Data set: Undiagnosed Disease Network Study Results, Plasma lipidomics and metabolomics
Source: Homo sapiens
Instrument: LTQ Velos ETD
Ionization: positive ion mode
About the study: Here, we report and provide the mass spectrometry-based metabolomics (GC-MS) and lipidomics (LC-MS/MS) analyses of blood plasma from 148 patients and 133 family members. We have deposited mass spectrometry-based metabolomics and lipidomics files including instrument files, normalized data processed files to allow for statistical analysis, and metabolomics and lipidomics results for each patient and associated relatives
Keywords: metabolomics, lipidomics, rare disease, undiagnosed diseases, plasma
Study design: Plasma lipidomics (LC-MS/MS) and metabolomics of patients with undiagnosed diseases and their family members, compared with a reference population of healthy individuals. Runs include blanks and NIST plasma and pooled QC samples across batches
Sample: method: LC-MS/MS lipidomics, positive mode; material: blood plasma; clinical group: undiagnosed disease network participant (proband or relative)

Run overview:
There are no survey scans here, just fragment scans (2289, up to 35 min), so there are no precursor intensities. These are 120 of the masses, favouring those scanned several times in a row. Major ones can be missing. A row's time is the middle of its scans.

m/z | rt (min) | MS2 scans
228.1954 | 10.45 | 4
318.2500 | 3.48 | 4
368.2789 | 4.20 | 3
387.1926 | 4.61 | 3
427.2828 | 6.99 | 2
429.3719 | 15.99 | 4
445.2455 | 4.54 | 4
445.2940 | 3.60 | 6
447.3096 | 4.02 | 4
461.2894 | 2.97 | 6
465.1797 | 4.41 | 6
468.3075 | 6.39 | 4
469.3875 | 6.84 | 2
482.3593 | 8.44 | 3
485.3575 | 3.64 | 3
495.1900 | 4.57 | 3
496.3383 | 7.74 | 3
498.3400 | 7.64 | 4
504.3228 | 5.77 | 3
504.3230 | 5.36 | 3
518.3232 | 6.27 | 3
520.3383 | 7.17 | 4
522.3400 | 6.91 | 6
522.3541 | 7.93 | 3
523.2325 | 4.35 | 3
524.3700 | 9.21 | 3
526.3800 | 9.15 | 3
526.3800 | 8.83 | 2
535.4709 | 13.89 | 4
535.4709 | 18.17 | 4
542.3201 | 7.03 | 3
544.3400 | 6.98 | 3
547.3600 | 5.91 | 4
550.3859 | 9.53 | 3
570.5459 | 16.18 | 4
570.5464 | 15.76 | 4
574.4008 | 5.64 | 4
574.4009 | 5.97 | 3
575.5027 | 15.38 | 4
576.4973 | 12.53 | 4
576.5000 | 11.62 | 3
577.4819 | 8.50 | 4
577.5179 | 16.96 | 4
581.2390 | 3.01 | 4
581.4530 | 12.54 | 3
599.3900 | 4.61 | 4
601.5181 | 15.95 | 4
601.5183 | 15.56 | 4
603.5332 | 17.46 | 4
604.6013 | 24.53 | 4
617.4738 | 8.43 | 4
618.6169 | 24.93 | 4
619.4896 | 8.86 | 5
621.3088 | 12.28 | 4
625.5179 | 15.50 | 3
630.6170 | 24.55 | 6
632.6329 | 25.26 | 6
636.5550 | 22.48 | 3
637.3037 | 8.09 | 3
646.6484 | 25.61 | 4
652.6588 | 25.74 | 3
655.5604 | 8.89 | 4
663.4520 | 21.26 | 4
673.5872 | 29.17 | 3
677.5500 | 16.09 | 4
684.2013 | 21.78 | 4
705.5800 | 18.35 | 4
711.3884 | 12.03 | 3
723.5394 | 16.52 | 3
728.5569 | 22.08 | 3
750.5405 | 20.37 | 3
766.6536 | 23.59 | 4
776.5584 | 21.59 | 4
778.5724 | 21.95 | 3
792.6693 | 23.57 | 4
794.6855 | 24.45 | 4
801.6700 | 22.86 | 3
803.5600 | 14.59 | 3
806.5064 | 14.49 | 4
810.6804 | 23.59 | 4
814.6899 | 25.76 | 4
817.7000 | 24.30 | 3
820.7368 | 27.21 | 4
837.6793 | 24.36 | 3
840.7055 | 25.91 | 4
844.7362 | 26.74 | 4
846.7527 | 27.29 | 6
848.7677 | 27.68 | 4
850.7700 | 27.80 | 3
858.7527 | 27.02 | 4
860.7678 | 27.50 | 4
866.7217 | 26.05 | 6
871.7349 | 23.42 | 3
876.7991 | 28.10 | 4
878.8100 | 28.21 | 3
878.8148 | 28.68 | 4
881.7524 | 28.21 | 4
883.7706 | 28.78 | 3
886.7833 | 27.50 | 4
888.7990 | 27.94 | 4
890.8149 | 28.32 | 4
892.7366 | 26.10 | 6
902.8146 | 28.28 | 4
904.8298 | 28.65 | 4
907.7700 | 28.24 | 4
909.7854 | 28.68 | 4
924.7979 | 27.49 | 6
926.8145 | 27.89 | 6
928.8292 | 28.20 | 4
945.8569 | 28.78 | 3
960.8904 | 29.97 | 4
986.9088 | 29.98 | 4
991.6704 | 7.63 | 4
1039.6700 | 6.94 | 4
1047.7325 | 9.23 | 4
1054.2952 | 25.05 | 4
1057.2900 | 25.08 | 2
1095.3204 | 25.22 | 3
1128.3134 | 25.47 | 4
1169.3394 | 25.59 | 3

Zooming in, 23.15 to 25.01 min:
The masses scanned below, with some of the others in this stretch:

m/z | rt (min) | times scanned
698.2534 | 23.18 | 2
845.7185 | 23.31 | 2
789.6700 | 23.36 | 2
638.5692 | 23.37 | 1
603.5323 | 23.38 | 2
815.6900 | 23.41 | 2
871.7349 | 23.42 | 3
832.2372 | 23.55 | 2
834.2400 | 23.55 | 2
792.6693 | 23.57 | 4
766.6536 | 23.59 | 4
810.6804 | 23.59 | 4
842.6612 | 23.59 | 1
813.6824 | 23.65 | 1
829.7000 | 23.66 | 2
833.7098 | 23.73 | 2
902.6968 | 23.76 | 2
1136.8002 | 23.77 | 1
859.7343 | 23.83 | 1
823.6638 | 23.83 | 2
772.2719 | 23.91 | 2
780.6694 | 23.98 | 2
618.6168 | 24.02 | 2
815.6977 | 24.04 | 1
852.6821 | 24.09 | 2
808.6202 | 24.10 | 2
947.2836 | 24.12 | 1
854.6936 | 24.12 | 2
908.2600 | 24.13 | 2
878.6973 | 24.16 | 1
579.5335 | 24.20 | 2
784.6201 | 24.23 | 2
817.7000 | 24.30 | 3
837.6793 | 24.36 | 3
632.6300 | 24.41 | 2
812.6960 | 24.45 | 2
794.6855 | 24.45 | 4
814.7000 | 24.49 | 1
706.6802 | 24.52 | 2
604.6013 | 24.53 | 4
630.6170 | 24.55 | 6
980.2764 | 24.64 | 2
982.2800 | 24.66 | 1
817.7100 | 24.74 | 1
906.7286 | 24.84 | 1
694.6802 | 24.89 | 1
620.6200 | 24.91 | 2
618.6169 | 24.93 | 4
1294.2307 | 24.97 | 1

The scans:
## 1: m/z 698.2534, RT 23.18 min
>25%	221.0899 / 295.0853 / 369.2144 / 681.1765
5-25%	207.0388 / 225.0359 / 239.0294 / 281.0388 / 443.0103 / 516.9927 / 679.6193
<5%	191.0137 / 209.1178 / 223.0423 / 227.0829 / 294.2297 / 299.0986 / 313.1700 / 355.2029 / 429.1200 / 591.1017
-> Reads as siloxane background ion. A better scan would help confirm this.

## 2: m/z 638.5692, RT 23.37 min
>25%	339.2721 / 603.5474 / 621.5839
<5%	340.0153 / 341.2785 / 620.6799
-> Ion formula C39H76NO5+; adduct and structure open. A better scan would help confirm this. Some main peaks are unassigned, so the spectrum may be mixed.

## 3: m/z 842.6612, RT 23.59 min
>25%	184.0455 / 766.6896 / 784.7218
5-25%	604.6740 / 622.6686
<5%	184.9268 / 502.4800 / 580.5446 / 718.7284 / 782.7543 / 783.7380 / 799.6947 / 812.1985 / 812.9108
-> Ion formula probably C48H93NO8P+.

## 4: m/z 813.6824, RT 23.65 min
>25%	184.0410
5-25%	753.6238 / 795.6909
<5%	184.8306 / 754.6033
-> Ion formula probably C47H94N2O6P+. A better scan would help confirm this.

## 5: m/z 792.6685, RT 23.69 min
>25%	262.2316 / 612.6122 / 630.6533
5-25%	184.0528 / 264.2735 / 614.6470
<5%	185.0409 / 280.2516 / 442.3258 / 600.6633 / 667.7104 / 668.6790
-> Ion formula probably C48H90NO7+.

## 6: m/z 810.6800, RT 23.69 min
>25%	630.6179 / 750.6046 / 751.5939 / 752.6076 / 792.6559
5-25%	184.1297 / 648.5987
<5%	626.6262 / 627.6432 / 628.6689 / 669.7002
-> Ion formula probably C48H92NO8+. A better scan would help confirm this.

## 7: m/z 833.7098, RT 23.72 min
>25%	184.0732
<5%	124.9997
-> Tentatively the lipid PC O-39:1 (C47H94NO7P, [M+NH4]+). A better scan would help confirm this.
Peak assignments: 184.0732 C5H15NO4P+

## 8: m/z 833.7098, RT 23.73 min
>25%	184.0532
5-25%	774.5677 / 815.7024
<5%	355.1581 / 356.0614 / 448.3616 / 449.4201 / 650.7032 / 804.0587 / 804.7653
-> Ion formula probably C47H98N2O7P+. Another ion of the same compound would help confirm this.

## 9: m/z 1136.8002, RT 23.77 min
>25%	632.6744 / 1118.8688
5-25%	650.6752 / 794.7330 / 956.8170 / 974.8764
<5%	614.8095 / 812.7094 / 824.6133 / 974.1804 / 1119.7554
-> Ion formula probably C60H114NO18+. A better scan would help confirm this. Some main peaks are unassigned, so the spectrum may be mixed.

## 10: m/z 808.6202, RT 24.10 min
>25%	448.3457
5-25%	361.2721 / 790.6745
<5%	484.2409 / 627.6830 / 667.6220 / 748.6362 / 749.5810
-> Ion formula C47H87NO7P+; adduct and structure open. A better scan would help confirm this.
Peak assignments: 361.2721 C23H37O3+ | 749.5810 C45H82O6P+ (C2H5NO lost)

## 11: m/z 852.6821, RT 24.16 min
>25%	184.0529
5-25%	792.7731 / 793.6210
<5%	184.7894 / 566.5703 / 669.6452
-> Probably PC O-42:4, C50H94NO7P, as [M+H]+. A better scan would help confirm this.

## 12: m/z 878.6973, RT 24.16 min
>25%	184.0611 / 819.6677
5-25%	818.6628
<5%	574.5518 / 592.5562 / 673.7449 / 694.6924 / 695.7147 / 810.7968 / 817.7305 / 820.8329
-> Probably PC O-44:5, C52H96NO7P, as [M+H]+. A better scan would help confirm this.
Peak assignments: 184.0611 C8H10NO4+

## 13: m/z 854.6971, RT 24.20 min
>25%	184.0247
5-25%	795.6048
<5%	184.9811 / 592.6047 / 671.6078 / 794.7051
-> Ion formula probably C50H97NO7P+. A better scan would help confirm this.

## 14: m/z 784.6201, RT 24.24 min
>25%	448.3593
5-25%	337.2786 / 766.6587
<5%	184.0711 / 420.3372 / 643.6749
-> Ion formula probably C45H87NO7P+.

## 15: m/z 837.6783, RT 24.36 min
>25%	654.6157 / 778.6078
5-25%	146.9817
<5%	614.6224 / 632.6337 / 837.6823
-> Probably SM 42:1;O2, C47H95N2O6P, as [M+Na]+.
Peak assignments: 146.9817 C2H5NaO4P+ | 778.6078 C44H86NNaO6P+ (C3H9N lost) | 837.6823 C47H95N2NaO6P+ (precursor)

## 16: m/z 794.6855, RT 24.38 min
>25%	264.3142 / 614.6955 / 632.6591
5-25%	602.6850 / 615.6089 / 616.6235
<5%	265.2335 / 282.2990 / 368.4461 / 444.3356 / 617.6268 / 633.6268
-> Ion formula probably C48H92NO7+. A better scan would help confirm this.

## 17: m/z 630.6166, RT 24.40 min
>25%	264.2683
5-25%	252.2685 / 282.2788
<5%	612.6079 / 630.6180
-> Tentatively the lipid Cer 42:2;O2 (C42H81NO3, [M+H-H2O]+).
Peak assignments: 252.2685 C17H34N+ | 264.2683 C18H34N+ | 282.2788 C18H36NO+ | 630.6180 C42H80NO2+ (precursor)

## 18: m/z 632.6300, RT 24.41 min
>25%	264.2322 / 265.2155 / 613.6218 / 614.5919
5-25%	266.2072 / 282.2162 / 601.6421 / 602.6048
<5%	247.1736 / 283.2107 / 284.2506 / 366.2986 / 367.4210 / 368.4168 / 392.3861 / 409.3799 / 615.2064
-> Ion formula C42H82NO2+; adduct and structure open. A better scan would help confirm this.

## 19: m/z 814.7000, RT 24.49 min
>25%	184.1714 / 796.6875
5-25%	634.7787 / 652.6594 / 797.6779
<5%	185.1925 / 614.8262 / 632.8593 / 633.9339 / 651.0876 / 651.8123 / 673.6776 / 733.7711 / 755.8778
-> Ion formula probably C48H94NO8+. What was isolated is the M+2 isotope of that ion.

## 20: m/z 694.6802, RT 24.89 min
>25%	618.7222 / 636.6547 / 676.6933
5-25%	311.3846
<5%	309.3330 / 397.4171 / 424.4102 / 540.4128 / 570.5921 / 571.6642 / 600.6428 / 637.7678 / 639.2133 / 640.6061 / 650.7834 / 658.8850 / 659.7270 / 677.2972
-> Reads as inorganic or metal-containing ion.

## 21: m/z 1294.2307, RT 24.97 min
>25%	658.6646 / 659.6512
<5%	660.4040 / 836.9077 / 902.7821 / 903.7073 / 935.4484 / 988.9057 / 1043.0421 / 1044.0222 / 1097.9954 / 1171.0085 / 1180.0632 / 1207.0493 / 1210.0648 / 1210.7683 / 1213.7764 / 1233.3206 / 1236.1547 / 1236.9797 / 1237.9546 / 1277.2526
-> Ion formula probably C82H162N2NaO6+. Another ion of the same compound would help confirm this. Some main peaks are unassigned, so the spectrum may be mixed.

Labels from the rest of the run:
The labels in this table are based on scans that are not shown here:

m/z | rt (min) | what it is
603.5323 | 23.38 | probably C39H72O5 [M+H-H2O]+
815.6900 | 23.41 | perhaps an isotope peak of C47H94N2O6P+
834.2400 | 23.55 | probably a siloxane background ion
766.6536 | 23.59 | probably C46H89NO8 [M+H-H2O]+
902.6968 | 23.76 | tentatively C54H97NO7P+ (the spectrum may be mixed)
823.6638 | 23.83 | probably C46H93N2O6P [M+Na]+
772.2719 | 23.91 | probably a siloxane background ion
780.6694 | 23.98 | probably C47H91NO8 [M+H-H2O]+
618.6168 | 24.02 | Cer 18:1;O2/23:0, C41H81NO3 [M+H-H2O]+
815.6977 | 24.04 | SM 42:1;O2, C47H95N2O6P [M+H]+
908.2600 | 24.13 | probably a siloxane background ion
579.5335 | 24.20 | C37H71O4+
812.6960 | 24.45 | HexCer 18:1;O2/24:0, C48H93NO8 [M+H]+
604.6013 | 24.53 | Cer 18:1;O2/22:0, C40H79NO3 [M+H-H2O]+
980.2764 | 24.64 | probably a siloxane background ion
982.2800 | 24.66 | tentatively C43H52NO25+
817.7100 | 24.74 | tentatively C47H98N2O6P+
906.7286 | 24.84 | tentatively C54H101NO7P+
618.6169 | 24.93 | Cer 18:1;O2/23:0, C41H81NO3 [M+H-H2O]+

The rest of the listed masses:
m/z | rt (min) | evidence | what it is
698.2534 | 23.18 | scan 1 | probably a siloxane background ion
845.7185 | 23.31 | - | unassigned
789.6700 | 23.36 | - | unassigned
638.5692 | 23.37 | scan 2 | probably C39H76NO5+ (the spectrum may be mixed)
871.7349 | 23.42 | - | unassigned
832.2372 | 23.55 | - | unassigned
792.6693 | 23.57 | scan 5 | tentatively C48H90NO7+
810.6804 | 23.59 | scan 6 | tentatively C48H92NO8+
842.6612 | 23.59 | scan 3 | tentatively C48H93NO8P+
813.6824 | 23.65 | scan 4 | tentatively C47H94N2O6P+
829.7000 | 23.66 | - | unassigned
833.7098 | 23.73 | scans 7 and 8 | tentatively PC O-39:1, C47H94NO7P [M+NH4]+
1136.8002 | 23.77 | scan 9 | tentatively C60H114NO18+ (the spectrum may be mixed)
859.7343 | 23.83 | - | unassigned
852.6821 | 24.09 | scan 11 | likely PC O-42:4, C50H94NO7P [M+H]+
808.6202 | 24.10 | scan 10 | probably C47H87NO7P+
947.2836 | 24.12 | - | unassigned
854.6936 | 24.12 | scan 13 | tentatively C50H97NO7P+
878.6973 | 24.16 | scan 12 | likely PC O-44:5, C52H96NO7P [M+H]+
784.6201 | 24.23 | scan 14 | tentatively C45H87NO7P+
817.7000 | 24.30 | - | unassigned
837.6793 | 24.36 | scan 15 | likely SM 42:1;O2, C47H95N2O6P [M+Na]+
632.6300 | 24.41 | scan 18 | probably C42H82NO2+
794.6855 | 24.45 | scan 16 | tentatively C48H92NO7+
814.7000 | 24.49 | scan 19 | perhaps an isotope peak of C48H94NO8+
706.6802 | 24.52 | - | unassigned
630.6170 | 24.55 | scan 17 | tentatively Cer 42:2;O2, C42H81NO3 [M+H-H2O]+
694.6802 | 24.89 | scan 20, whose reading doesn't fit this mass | unassigned
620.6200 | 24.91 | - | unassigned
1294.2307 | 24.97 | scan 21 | tentatively C82H162N2NaO6+ (the spectrum may be mixed)